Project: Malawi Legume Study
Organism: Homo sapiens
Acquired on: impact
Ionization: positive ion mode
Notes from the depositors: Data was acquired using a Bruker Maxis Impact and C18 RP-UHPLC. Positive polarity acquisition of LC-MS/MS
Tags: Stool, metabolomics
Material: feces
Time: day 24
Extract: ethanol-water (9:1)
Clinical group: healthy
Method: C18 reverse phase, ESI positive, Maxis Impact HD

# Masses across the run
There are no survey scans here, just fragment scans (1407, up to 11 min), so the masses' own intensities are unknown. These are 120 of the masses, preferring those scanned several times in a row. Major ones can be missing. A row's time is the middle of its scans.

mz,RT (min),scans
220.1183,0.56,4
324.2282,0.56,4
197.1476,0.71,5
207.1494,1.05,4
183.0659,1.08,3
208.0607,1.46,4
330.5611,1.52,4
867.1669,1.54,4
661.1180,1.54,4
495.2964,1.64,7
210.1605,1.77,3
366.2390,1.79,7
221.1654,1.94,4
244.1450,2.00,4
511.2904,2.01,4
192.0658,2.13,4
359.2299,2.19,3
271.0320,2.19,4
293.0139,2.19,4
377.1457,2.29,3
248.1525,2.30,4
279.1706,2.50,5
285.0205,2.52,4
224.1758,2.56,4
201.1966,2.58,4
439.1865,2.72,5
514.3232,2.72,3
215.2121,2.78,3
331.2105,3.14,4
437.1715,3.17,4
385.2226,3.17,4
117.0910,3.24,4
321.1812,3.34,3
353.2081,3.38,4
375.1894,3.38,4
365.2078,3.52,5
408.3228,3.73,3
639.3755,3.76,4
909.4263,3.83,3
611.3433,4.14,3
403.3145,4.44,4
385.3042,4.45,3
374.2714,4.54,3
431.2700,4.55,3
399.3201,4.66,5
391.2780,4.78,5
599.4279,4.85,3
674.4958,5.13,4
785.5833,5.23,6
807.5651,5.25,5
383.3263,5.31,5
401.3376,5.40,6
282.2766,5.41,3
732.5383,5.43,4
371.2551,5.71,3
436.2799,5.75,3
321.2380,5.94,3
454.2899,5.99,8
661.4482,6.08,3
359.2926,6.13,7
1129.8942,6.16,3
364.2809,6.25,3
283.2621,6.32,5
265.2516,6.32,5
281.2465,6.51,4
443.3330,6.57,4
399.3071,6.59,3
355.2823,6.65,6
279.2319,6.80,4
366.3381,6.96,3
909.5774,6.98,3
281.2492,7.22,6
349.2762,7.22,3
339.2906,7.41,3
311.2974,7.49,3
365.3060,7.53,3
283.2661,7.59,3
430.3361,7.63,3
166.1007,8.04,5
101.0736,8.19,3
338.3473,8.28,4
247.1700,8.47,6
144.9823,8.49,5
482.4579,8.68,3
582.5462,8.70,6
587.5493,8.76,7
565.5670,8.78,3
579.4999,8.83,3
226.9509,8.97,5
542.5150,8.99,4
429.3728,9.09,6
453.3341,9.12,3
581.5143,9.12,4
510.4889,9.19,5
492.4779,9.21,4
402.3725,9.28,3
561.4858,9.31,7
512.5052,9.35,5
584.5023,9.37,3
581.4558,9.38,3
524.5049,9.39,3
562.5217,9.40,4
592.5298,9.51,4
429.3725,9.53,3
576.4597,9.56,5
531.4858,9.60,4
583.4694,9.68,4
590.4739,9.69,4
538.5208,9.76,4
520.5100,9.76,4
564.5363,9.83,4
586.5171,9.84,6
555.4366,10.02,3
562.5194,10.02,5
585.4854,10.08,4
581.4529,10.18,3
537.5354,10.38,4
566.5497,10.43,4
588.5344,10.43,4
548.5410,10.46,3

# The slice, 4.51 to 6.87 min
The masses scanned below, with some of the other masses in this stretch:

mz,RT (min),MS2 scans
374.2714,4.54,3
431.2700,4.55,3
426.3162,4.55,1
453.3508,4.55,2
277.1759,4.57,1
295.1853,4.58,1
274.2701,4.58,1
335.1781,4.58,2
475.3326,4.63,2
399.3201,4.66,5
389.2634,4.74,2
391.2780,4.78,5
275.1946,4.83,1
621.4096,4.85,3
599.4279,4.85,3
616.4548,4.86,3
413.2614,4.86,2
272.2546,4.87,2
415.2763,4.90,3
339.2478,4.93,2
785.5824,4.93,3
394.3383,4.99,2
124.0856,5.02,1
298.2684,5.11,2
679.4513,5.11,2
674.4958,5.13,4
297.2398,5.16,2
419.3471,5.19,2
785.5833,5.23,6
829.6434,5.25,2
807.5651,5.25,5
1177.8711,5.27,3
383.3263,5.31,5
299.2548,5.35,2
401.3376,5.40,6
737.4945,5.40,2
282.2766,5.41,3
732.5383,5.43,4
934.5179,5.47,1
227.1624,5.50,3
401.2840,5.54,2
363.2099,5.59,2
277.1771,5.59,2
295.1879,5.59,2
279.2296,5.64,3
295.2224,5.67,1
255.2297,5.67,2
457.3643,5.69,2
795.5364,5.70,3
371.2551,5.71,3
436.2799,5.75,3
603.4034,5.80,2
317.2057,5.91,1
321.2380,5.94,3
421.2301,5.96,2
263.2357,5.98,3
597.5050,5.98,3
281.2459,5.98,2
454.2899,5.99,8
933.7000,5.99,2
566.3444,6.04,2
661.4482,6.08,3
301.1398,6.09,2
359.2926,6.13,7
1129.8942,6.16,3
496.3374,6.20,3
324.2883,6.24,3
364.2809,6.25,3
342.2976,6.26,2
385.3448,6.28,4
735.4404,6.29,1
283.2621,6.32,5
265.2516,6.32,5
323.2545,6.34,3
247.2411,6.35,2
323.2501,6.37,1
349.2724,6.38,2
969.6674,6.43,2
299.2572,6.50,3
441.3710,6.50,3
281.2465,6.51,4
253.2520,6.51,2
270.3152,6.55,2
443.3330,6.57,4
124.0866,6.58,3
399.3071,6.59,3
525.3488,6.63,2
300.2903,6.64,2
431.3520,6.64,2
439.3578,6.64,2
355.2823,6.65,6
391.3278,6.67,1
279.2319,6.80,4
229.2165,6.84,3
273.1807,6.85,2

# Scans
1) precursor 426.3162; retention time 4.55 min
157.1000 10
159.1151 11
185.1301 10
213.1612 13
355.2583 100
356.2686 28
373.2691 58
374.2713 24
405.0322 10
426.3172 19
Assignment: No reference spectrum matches. No confident formula. Low-mass fragments fit 157.1000 C12H13+.

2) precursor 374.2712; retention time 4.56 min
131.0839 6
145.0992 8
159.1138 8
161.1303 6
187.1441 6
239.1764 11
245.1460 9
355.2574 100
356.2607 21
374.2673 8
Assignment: Best ion formula, uncertain: C23H36NO3+. A better scan would help confirm this. Much of the strong signal is not assigned to this ion.

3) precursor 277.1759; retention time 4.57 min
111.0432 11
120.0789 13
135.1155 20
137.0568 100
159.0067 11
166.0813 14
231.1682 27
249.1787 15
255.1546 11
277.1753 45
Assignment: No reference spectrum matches. No confident formula. Mass differences fit CO to 249.1787, CH2O2 to 231.1682.

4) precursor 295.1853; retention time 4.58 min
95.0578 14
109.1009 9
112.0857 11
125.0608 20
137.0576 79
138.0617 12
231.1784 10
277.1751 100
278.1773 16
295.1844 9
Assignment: Best ion formula, uncertain: C12H27N2O6+. Possibly formed in the source.

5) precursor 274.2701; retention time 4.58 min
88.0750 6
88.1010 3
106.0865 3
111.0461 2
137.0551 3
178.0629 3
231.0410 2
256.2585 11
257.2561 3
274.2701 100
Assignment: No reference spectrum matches. No confident formula. Mass differences fit H2O to 256.2585.

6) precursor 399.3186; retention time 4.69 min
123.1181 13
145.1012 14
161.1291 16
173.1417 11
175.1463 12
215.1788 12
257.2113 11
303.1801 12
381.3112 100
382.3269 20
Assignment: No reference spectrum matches. No confident formula. Low-mass fragments fit 145.1012 C11H13+.

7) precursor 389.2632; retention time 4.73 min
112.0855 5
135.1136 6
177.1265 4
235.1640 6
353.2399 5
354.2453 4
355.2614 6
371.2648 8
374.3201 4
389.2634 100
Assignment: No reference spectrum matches. No confident formula. Mass differences fit 2 H2O to 353.2399.

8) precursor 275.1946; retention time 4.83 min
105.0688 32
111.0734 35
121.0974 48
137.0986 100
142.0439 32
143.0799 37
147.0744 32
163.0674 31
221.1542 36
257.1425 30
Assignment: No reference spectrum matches. No confident formula. Low-mass fragments fit 147.0744 C5H11N2O3+.

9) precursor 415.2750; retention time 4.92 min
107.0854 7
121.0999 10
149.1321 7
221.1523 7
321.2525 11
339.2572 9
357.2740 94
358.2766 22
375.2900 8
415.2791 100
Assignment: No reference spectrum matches. No confident formula. Low-mass fragments fit 149.1321 C11H17+, 107.0854 C8H11+.

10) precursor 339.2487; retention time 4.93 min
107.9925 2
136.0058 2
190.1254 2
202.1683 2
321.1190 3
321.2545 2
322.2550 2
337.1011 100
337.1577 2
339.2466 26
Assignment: Best ion formula, uncertain: C18H36NaO4+. A better scan would help confirm this. Much of the strong signal is not assigned to this ion.

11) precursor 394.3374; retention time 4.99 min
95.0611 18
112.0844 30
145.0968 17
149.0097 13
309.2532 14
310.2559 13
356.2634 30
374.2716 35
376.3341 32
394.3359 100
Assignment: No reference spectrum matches. No confident formula. Low-mass fragments fit 95.0611 C5H7N2+.

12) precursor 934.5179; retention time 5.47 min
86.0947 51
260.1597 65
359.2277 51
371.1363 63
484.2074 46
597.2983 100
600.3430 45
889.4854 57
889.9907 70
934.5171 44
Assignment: Best ion formula, uncertain: C47H77NNaO16+. Another ion of the same compound would help confirm this.
Peak formulas, by exact mass:
m/z 86.0947 C5H12N+
m/z 260.1597 C14H23NNaO2+
m/z 597.2983 C32H46NaO9+
m/z 889.4854 C46H74NaO15+ (CH3NO lost)
m/z 934.5171 C47H77NNaO16+ (precursor)

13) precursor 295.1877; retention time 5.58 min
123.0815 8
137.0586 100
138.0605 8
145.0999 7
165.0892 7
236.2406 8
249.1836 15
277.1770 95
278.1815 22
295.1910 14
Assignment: Best ion formula, uncertain: C15H28NaO4+.
Peak formulas, by exact mass:
m/z 137.0586 C8H9O2+
m/z 145.0999 C11H13+
m/z 277.1770 C15H26NaO3+ (H2O lost)

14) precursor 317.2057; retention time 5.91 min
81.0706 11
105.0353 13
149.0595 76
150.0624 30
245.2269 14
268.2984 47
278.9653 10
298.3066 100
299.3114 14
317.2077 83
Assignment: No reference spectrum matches. No confident formula. Low-mass fragments fit 81.0706 C6H9+.

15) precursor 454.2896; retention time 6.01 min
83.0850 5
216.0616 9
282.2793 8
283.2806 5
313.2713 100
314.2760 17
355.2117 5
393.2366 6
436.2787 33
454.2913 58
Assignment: Tentative: LPE 16:0 (C21H44NO7P, [M+H]+). Belongs to lysophosphatidylethanolamine.
Peak formulas, by exact mass:
m/z 216.0616 C5H15NO6P+
m/z 282.2793 C18H36NO+ (C3H9O6P lost)
m/z 313.2713 C19H37O3+ (C2H8NO4P lost)
m/z 393.2366 C19H38O6P+ (C2H7NO lost)
m/z 436.2787 C21H43NO6P+ (H2O lost)
m/z 454.2913 C21H45NO7P+ (precursor)

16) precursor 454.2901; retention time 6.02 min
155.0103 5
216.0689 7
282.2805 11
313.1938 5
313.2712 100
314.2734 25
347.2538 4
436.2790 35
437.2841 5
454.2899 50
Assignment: Tentative: LPE 16:0 (C21H44NO7P, [M+H]+). Class: lysophosphatidylethanolamine.
Peak formulas, by exact mass:
m/z 313.2712 C19H37O3+ (C2H8NO4P lost)
m/z 436.2790 C21H43NO6P+ (H2O lost)
m/z 454.2899 C21H45NO7P+ (precursor)

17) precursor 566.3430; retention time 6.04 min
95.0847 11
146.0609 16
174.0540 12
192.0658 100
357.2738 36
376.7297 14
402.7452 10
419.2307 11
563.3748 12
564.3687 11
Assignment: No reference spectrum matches. No confident formula. Low-mass fragments fit 95.0847 C7H11+.

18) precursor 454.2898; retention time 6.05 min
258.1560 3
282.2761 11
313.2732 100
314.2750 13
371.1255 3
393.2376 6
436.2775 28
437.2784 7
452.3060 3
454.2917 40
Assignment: C21H44NO7P, [M+H]+: LPE 16:0 or an isomer (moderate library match). Branching and the place of the chain on the backbone are not determined. Belongs to lysophosphatidylethanolamine.
Peak formulas, by exact mass:
m/z 282.2761 C18H36NO+ (C3H9O6P lost)
m/z 313.2732 C19H37O3+ (C2H8NO4P lost)
m/z 393.2376 C19H38O6P+ (C2H7NO lost)
m/z 436.2775 C21H43NO6P+ (H2O lost)
m/z 454.2917 C21H45NO7P+ (precursor)

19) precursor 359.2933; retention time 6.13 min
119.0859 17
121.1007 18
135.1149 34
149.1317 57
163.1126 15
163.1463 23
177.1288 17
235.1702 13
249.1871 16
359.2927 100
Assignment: Composition C24H39O2+; not identified further. Likely class: Steroids and steroid derivatives.
Peak formulas, by exact mass:
m/z 119.0859 C9H11+
m/z 121.1007 C9H13+
m/z 135.1149 C10H15+
m/z 149.1317 C11H17+
m/z 163.1463 C12H19+ (C12H20O2 lost)
m/z 359.2927 C24H39O2+ (precursor)

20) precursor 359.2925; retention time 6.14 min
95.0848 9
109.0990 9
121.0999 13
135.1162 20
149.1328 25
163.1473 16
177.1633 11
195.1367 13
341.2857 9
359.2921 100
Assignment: Composition C24H39O2+; not identified further. Likely class: Steroids and steroid derivatives.
Peak formulas, by exact mass:
m/z 95.0848 C7H11+
m/z 121.0999 C9H13+
m/z 135.1162 C10H15+
m/z 149.1328 C11H17+
m/z 163.1473 C12H19+ (C12H20O2 lost)
m/z 177.1633 C13H21+ (C11H18O2 lost)
m/z 195.1367 C12H19O2+ (C12H20 lost)
m/z 359.2921 C24H39O2+ (precursor)

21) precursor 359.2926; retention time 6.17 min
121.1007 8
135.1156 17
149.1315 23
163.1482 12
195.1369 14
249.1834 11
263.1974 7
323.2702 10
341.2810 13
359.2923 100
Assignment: Composition C24H39O2+; not identified further. Likely class: Steroids and steroid derivatives.
Peak formulas, by exact mass:
m/z 121.1007 C9H13+
m/z 135.1156 C10H15+
m/z 149.1315 C11H17+
m/z 163.1482 C12H19+ (C12H20O2 lost)
m/z 195.1369 C12H19O2+ (C12H20 lost)
m/z 249.1834 C16H25O2+ (C8H14 lost)
m/z 263.1974 C17H27O2+ (C7H12 lost)
m/z 323.2702 C24H35+ (2 H2O lost)
m/z 341.2810 C24H37O+ (H2O lost)
m/z 359.2923 C24H39O2+ (precursor)

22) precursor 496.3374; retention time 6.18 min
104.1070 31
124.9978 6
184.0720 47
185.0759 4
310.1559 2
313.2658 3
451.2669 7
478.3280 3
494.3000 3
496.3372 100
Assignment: LPC 16:0, C24H50NO7P, [M+H]+; lysophosphatidylcholine by its class-specific fragments. Branching and the place of the chain on the backbone are not determined.
Peak formulas, by exact mass:
m/z 104.1070 C5H14NO+
m/z 184.0720 C5H15NO4P+
m/z 478.3280 C24H49NO6P+ (H2O lost)
m/z 496.3372 C24H51NO7P+ (precursor)

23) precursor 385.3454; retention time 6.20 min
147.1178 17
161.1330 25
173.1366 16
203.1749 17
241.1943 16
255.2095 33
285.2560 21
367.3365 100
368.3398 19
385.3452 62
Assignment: Composition C27H45O+; not identified further. Likely class: Steroids and steroid derivatives.
Ranked candidates:
CC(C)C(C)C=CCC1CCC2C3CC=C4CC(O)CCC4(C)C3CCC12C as [M+H]+, p=0.23
Occelasterol, CCC(C)C=CC(C)C1CCC2C3CC=C4CC(O)CCC4(C)C3CCC12C as [M+H]+, p=0.09
22R-hydroxycholesterol (LMST01010086), CC(C)CCC(O)C(C)C1CCC2C3CC=C4CC(O)CCC4(C)C3CCC12C as [M+H-H2O]+, p=0.07
24,26-Cyclocholesterol, CC1CC1CCC(C)C1CCC2C3CC=C4CC(O)CCC4(C)C3CCC12C as [M+H]+, p=0.05
other, p=0.56
Peak formulas, by exact mass:
m/z 241.1943 C18H25+ (C9H20O lost)
m/z 255.2095 C19H27+ (C8H18O lost)
m/z 285.2560 C21H33+ (C6H12O lost)
m/z 367.3365 C27H43+ (H2O lost)
m/z 385.3452 C27H45O+ (precursor)

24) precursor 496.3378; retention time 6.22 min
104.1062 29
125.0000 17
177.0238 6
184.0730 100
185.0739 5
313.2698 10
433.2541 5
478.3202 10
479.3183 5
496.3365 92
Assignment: Fragments are those of a lysophosphatidylcholine. Mass fits LPC 16:0, C24H50NO7P, as [M+H]+. The spectrum gives chain length, not branching or attachment site.
Peak formulas, by exact mass:
m/z 104.1062 C5H14NO+
m/z 125.0000 C2H6O4P+
m/z 184.0730 C5H15NO4P+
m/z 313.2698 C19H37O3+ (C5H14NO4P lost)
m/z 496.3365 C24H51NO7P+ (precursor)

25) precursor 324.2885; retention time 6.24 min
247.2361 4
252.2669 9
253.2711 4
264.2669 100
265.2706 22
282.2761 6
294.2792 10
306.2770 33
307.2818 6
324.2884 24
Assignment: Composition C20H38NO2+; not identified further. Likely class: Sphingolipids.
Peak formulas, by exact mass:
m/z 252.2669 C17H34N+ (C3H4O2 lost)
m/z 264.2669 C18H34N+ (C2H4O2 lost)
m/z 282.2761 C18H36NO+ (C2H2O lost)
m/z 294.2792 C19H36NO+ (CH2O lost)
m/z 306.2770 C20H36NO+ (H2O lost)
m/z 324.2884 C20H38NO2+ (precursor)

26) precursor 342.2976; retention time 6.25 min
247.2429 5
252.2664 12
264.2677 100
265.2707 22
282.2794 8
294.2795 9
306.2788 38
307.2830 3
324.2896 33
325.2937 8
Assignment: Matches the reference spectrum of Cer 18:1;O2/2:0: C20H39NO3, ion [M+H]+. Class: ceramide.
Peak formulas, by exact mass:
m/z 252.2664 C17H34N+ (C3H6O3 lost)
m/z 264.2677 C18H34N+ (C2H6O3 lost)
m/z 282.2794 C18H36NO+ (C2H4O2 lost)
m/z 294.2795 C19H36NO+ (CH4O2 lost)
m/z 306.2788 C20H36NO+ (2 H2O lost)
m/z 324.2896 C20H38NO2+ (H2O lost)

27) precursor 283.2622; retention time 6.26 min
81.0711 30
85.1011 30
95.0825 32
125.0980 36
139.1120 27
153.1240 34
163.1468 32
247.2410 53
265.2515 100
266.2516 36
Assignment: Composition C18H35O2+; not identified further.
Peak formulas, by exact mass:
m/z 85.1011 C6H13+ (C12H22O2 lost)
m/z 139.1120 C9H15O+ (C9H20O lost)
m/z 247.2410 C18H31+ (2 H2O lost)
m/z 265.2515 C18H33O+ (H2O lost)

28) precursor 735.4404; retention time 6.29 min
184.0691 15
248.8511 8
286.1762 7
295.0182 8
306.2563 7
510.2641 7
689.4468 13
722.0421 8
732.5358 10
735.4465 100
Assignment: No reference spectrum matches. No confident formula.

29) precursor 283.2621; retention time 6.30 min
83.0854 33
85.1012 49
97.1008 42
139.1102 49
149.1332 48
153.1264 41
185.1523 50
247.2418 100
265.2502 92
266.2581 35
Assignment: Composition C18H35O2+; not identified further.
Peak formulas, by exact mass:
m/z 83.0854 C6H11+
m/z 85.1012 C6H13+ (C12H22O2 lost)
m/z 97.1008 C7H13+ (C11H22O2 lost)
m/z 139.1102 C9H15O+ (C9H20O lost)
m/z 153.1264 C10H17O+ (C8H18O lost)
m/z 185.1523 C11H21O2+ (C7H14 lost)
m/z 247.2418 C18H31+ (2 H2O lost)
m/z 265.2502 C18H33O+ (H2O lost)

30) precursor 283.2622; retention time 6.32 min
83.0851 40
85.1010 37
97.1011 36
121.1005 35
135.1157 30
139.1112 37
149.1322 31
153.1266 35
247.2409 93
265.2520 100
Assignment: Composition C18H35O2+; not identified further.
Peak formulas, by exact mass:
m/z 83.0851 C6H11+
m/z 85.1010 C6H13+ (C12H22O2 lost)
m/z 97.1011 C7H13+ (C11H22O2 lost)
m/z 121.1005 C9H13+
m/z 135.1157 C10H15+
m/z 139.1112 C9H15O+ (C9H20O lost)
m/z 149.1322 C11H17+
m/z 153.1266 C10H17O+ (C8H18O lost)
m/z 247.2409 C18H31+ (2 H2O lost)
m/z 265.2520 C18H33O+ (H2O lost)

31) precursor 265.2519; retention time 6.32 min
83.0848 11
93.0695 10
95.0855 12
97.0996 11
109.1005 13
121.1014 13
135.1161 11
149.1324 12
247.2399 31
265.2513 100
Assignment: Composition C18H33O+; not identified further.
Peak formulas, by exact mass:
m/z 83.0848 C6H11+ (C12H22O lost)
m/z 93.0695 C7H9+ (C11H24O lost)
m/z 95.0855 C7H11+ (C11H22O lost)
m/z 97.0996 C7H13+ (C11H20O lost)
m/z 109.1005 C8H13+ (C10H20O lost)
m/z 121.1014 C9H13+ (C9H20O lost)
m/z 135.1161 C10H15+ (C8H18O lost)
m/z 149.1324 C11H17+ (C7H16O lost)
m/z 247.2399 C18H31+ (H2O lost)
m/z 265.2513 C18H33O+ (precursor)

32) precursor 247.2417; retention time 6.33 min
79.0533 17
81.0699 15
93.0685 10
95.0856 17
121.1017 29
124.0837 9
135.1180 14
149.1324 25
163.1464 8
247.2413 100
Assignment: Composition C18H31+; not identified further.
Ranked candidates:
octadeca-7,9,12-trien-6-ol, CCCCCC=CCC=CC=CC(O)CCCCC as [M+H-H2O]+, p=0.18
6S,7R-Epoxy-3Z,9Z-octadecadiene, CCC=CCC1OC1CC=CCCCCCCCC as [M+H-H2O]+, p=0.05
octadeca-3,6,9,12-tetraene, CCC=CCC=CCC=CCC=CCCCCC as [M+H]+, p=0.05
other, p=0.72
Peak formulas, by exact mass:
m/z 79.0533 C6H7+ (C12H24 lost)
m/z 81.0699 C6H9+ (C12H22 lost)
m/z 93.0685 C7H9+ (C11H22 lost)
m/z 95.0856 C7H11+ (C11H20 lost)
m/z 121.1017 C9H13+ (C9H18 lost)
m/z 149.1324 C11H17+ (C7H14 lost)
m/z 163.1464 C12H19+ (C6H12 lost)
m/z 247.2413 C18H31+ (precursor)

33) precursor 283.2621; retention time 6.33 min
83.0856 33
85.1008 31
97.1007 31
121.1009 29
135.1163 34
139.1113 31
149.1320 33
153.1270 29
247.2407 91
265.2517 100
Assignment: Composition C18H35O2+; not identified further.
Peak formulas, by exact mass:
m/z 83.0856 C6H11+
m/z 85.1008 C6H13+ (C12H22O2 lost)
m/z 97.1007 C7H13+ (C11H22O2 lost)
m/z 121.1009 C9H13+
m/z 135.1163 C10H15+
m/z 139.1113 C9H15O+ (C9H20O lost)
m/z 149.1320 C11H17+
m/z 153.1270 C10H17O+ (C8H18O lost)
m/z 247.2407 C18H31+ (2 H2O lost)
m/z 265.2517 C18H33O+ (H2O lost)

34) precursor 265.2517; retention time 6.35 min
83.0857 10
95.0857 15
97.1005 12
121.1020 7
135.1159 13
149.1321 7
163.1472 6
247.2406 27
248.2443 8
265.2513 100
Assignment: Composition C18H33O+; not identified further. Likely class: Fatty Acyls.
Peak formulas, by exact mass:
m/z 83.0857 C6H11+ (C12H22O lost)
m/z 95.0857 C7H11+ (C11H22O lost)
m/z 97.1005 C7H13+ (C11H20O lost)
m/z 135.1159 C10H15+ (C8H18O lost)
m/z 149.1321 C11H17+ (C7H16O lost)
m/z 163.1472 C12H19+ (C6H14O lost)
m/z 247.2406 C18H31+ (H2O lost)
m/z 265.2513 C18H33O+ (precursor)

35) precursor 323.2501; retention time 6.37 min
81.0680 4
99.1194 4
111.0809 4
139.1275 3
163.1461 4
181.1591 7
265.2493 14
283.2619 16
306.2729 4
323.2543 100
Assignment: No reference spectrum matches. No confident formula. Low-mass fragments fit 111.0809 C7H11O+.

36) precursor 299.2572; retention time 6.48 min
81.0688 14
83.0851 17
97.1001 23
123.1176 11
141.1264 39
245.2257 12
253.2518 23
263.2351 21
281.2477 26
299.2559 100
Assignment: Composition C18H35O3+; not identified further.
Peak formulas, by exact mass:
m/z 81.0688 C6H9+
m/z 83.0851 C6H11+
m/z 97.1001 C7H13+
m/z 141.1264 C9H17O+ (C9H18O2 lost)
m/z 245.2257 C18H29+ (3 H2O lost)
m/z 253.2518 C17H33O+ (CH2O2 lost)
m/z 263.2351 C18H31O+ (2 H2O lost)
m/z 281.2477 C18H33O2+ (H2O lost)
m/z 299.2559 C18H35O3+ (precursor)

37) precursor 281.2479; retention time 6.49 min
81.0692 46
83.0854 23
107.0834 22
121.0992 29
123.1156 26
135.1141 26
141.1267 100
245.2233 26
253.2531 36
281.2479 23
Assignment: Composition C18H33O2+; not identified further.
Peak formulas, by exact mass:
m/z 81.0692 C6H9+
m/z 83.0854 C6H11+ (C12H22O2 lost)
m/z 123.1156 C9H15+ (C9H18O2 lost)
m/z 141.1267 C9H17O+ (C9H16O lost)
m/z 245.2233 C18H29+ (2 H2O lost)
m/z 253.2531 C17H33O+ (CO lost)
m/z 281.2479 C18H33O2+ (precursor)

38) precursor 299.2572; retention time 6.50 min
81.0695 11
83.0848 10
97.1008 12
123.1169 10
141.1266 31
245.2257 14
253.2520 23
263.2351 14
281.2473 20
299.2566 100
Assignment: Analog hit: FA 18:2 | [M+H]+ | delta +18.0106 | +H2O. That gives C18H35O3+. Treat the relationship as a lead only.
Peak formulas, by exact mass:
m/z 81.0695 C6H9+
m/z 83.0848 C6H11+
m/z 97.1008 C7H13+
m/z 123.1169 C9H15+ (C9H20O3 lost)
m/z 141.1266 C9H17O+ (C9H18O2 lost)
m/z 245.2257 C18H29+ (3 H2O lost)
m/z 263.2351 C18H31O+ (2 H2O lost)
m/z 281.2473 C18H33O2+ (H2O lost)
m/z 299.2566 C18H35O3+ (precursor)

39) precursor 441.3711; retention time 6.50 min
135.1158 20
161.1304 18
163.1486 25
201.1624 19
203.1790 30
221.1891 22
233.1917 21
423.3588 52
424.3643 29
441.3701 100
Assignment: Composition C30H49O2+; not identified further. Likely class: Prenol lipids.
Peak formulas, by exact mass:
m/z 135.1158 C10H15+
m/z 161.1304 C12H17+
m/z 163.1486 C12H19+
m/z 201.1624 C15H21+
m/z 203.1790 C15H23+
m/z 221.1891 C15H25O+
m/z 423.3588 C30H47O+ (H2O lost)
m/z 441.3701 C30H49O2+ (precursor)

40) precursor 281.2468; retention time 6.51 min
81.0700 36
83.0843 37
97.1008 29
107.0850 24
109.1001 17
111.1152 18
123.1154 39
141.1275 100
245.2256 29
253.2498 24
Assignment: Composition C18H33O2+; not identified further.
Peak formulas, by exact mass:
m/z 81.0700 C6H9+
m/z 83.0843 C6H11+ (C12H22O2 lost)
m/z 97.1008 C7H13+ (C11H20O2 lost)
m/z 107.0850 C8H11+ (C10H22O2 lost)
m/z 109.1001 C8H13+ (C10H20O2 lost)
m/z 111.1152 C8H15+ (C10H18O2 lost)
m/z 123.1154 C9H15+ (C9H18O2 lost)
m/z 141.1275 C9H17O+ (C9H16O lost)
m/z 245.2256 C18H29+ (2 H2O lost)
m/z 253.2498 C17H33O+ (CO lost)

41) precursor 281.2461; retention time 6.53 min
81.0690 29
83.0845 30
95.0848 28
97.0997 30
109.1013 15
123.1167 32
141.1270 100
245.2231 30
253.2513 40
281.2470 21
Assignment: Composition C18H33O2+; not identified further.
Peak formulas, by exact mass:
m/z 81.0690 C6H9+
m/z 83.0845 C6H11+ (C12H22O2 lost)
m/z 95.0848 C7H11+ (C11H22O2 lost)
m/z 97.0997 C7H13+ (C11H20O2 lost)
m/z 109.1013 C8H13+ (C10H20O2 lost)
m/z 123.1167 C9H15+ (C9H18O2 lost)
m/z 141.1270 C9H17O+ (C9H16O lost)
m/z 253.2513 C17H33O+ (CO lost)
m/z 281.2470 C18H33O2+ (precursor)

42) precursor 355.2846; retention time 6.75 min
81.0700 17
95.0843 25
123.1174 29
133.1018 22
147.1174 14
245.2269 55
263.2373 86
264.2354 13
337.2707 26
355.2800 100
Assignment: [M+H]+ of C21H38O4. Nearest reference: MG 18:2; the fit is partial. Class: monoacylglycerol.
Peak formulas, by exact mass:
m/z 81.0700 C6H9+
m/z 95.0843 C7H11+
m/z 123.1174 C9H15+
m/z 133.1018 C10H13+
m/z 245.2269 C18H29+
m/z 263.2373 C18H31O+ (C3H8O3 lost)
m/z 337.2707 C21H37O3+ (H2O lost)
m/z 355.2800 C21H39O4+ (precursor)

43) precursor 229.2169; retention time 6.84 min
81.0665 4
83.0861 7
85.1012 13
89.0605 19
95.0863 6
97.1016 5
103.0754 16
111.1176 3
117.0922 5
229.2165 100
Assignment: Likely formula C14H28O2 ([M+H]+, ion C14H29O2+). Likely class: Fatty Acyls.
Ranked candidates for C14H28O2 [M+H]+:
Ethyl dodecanoate, CCCCCCCCCCCC(=O)OCC, p=0.08
Myristic acid, CCCCCCCCCCCCCC(=O)O, p=0.07
other, p=0.85
Peak formulas, by exact mass:
m/z 83.0861 C6H11+ (C8H18O2 lost)
m/z 85.1012 C6H13+ (C8H16O2 lost)
m/z 95.0863 C7H11+
m/z 97.1016 C7H13+ (C7H16O2 lost)
m/z 103.0754 C5H11O2+ (C9H18 lost)
m/z 229.2165 C14H29O2+ (precursor)

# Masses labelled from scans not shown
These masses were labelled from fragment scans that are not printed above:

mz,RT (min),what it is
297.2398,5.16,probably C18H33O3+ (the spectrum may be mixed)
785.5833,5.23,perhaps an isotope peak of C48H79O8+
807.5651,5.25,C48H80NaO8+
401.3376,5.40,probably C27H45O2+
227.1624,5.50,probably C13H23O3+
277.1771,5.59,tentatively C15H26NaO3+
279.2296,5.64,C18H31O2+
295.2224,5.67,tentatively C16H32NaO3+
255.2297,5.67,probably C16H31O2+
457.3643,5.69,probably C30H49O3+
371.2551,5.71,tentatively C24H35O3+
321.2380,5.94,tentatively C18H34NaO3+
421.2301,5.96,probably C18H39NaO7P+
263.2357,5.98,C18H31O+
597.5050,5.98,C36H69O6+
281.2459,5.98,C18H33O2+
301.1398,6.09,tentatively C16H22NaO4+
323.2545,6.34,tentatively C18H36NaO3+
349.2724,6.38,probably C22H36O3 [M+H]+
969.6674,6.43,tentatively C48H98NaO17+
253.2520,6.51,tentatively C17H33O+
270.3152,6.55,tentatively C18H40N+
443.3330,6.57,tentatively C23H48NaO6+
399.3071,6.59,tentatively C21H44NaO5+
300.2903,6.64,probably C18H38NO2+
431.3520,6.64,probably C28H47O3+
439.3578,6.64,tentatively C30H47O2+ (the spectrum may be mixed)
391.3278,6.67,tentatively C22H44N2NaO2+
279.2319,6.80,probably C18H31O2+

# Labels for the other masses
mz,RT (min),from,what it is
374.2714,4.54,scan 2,tentatively C23H36NO3+ (the spectrum may be mixed)
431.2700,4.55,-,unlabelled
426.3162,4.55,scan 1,unlabelled
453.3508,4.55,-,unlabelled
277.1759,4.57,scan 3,unlabelled
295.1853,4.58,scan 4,tentatively C12H27N2O6+
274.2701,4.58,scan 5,unlabelled
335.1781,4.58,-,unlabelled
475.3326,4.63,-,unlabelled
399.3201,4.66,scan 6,unlabelled
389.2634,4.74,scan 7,unlabelled
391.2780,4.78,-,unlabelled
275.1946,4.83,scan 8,unlabelled
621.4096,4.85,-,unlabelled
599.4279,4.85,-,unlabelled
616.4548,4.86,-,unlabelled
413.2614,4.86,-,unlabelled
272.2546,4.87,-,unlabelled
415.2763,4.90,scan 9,unlabelled
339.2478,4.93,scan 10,tentatively C18H36NaO4+ (the spectrum may be mixed)
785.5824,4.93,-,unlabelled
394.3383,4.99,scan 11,unlabelled
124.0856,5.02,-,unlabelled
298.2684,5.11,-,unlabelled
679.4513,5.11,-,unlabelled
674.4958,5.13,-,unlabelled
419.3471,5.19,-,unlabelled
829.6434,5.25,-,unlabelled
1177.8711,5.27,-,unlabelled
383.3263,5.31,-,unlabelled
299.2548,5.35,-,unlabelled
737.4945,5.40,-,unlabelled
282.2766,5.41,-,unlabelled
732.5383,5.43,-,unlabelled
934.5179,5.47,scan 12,tentatively C47H77NNaO16+
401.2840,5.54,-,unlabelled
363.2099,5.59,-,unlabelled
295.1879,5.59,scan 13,tentatively C15H28NaO4+
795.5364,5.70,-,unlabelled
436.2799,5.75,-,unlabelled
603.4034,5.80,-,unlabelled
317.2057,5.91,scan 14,unlabelled
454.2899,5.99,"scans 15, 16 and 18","tentatively LPE 16:0 or an isomer, C21H44NO7P [M+H]+"
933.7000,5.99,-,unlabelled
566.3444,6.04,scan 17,unlabelled
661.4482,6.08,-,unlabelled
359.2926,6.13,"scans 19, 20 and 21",C24H39O2+
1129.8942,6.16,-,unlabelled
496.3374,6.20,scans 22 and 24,"LPC 16:0, C24H50NO7P [M+H]+"
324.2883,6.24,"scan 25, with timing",probably [M+H-H2O]+ of the molecule that gives 342.2976 (putatively Cer 18:1;O2/2:0)
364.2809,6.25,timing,probably [M+Na]+ of the molecule that gives 342.2976 (putatively Cer 18:1;O2/2:0)
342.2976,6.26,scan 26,"putatively Cer 18:1;O2/2:0, C20H39NO3 [M+H]+"
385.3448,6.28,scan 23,C27H45O+
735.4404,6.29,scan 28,unlabelled
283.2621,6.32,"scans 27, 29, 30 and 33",C18H35O2+
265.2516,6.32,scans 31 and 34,C18H33O+
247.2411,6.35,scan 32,C18H31+
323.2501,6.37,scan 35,unlabelled
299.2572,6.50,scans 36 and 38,C18H35O3+
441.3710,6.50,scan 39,C30H49O2+
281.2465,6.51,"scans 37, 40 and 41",C18H33O2+
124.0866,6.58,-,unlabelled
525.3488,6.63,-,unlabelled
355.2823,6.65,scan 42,"tentatively MG 18:2 or an isomer, C21H38O4 [M+H]+"
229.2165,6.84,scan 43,probably C14H28O2 [M+H]+
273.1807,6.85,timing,probably [M+2Na-H]+ of the molecule that gives 229.2165 (C14H28O2)

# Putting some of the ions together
- At 6.26 min, 3 masses probably come from one molecule, putatively Cer 18:1;O2/2:0 (C20H39NO3): 342.2976 [M+H]+, 364.2809 [M+Na]+ and 324.2883 [M+H-H2O]+.
- At 6.84 min, 2 masses probably come from one molecule, C14H28O2: 229.2165 [M+H]+ and 273.1807 [M+2Na-H]+.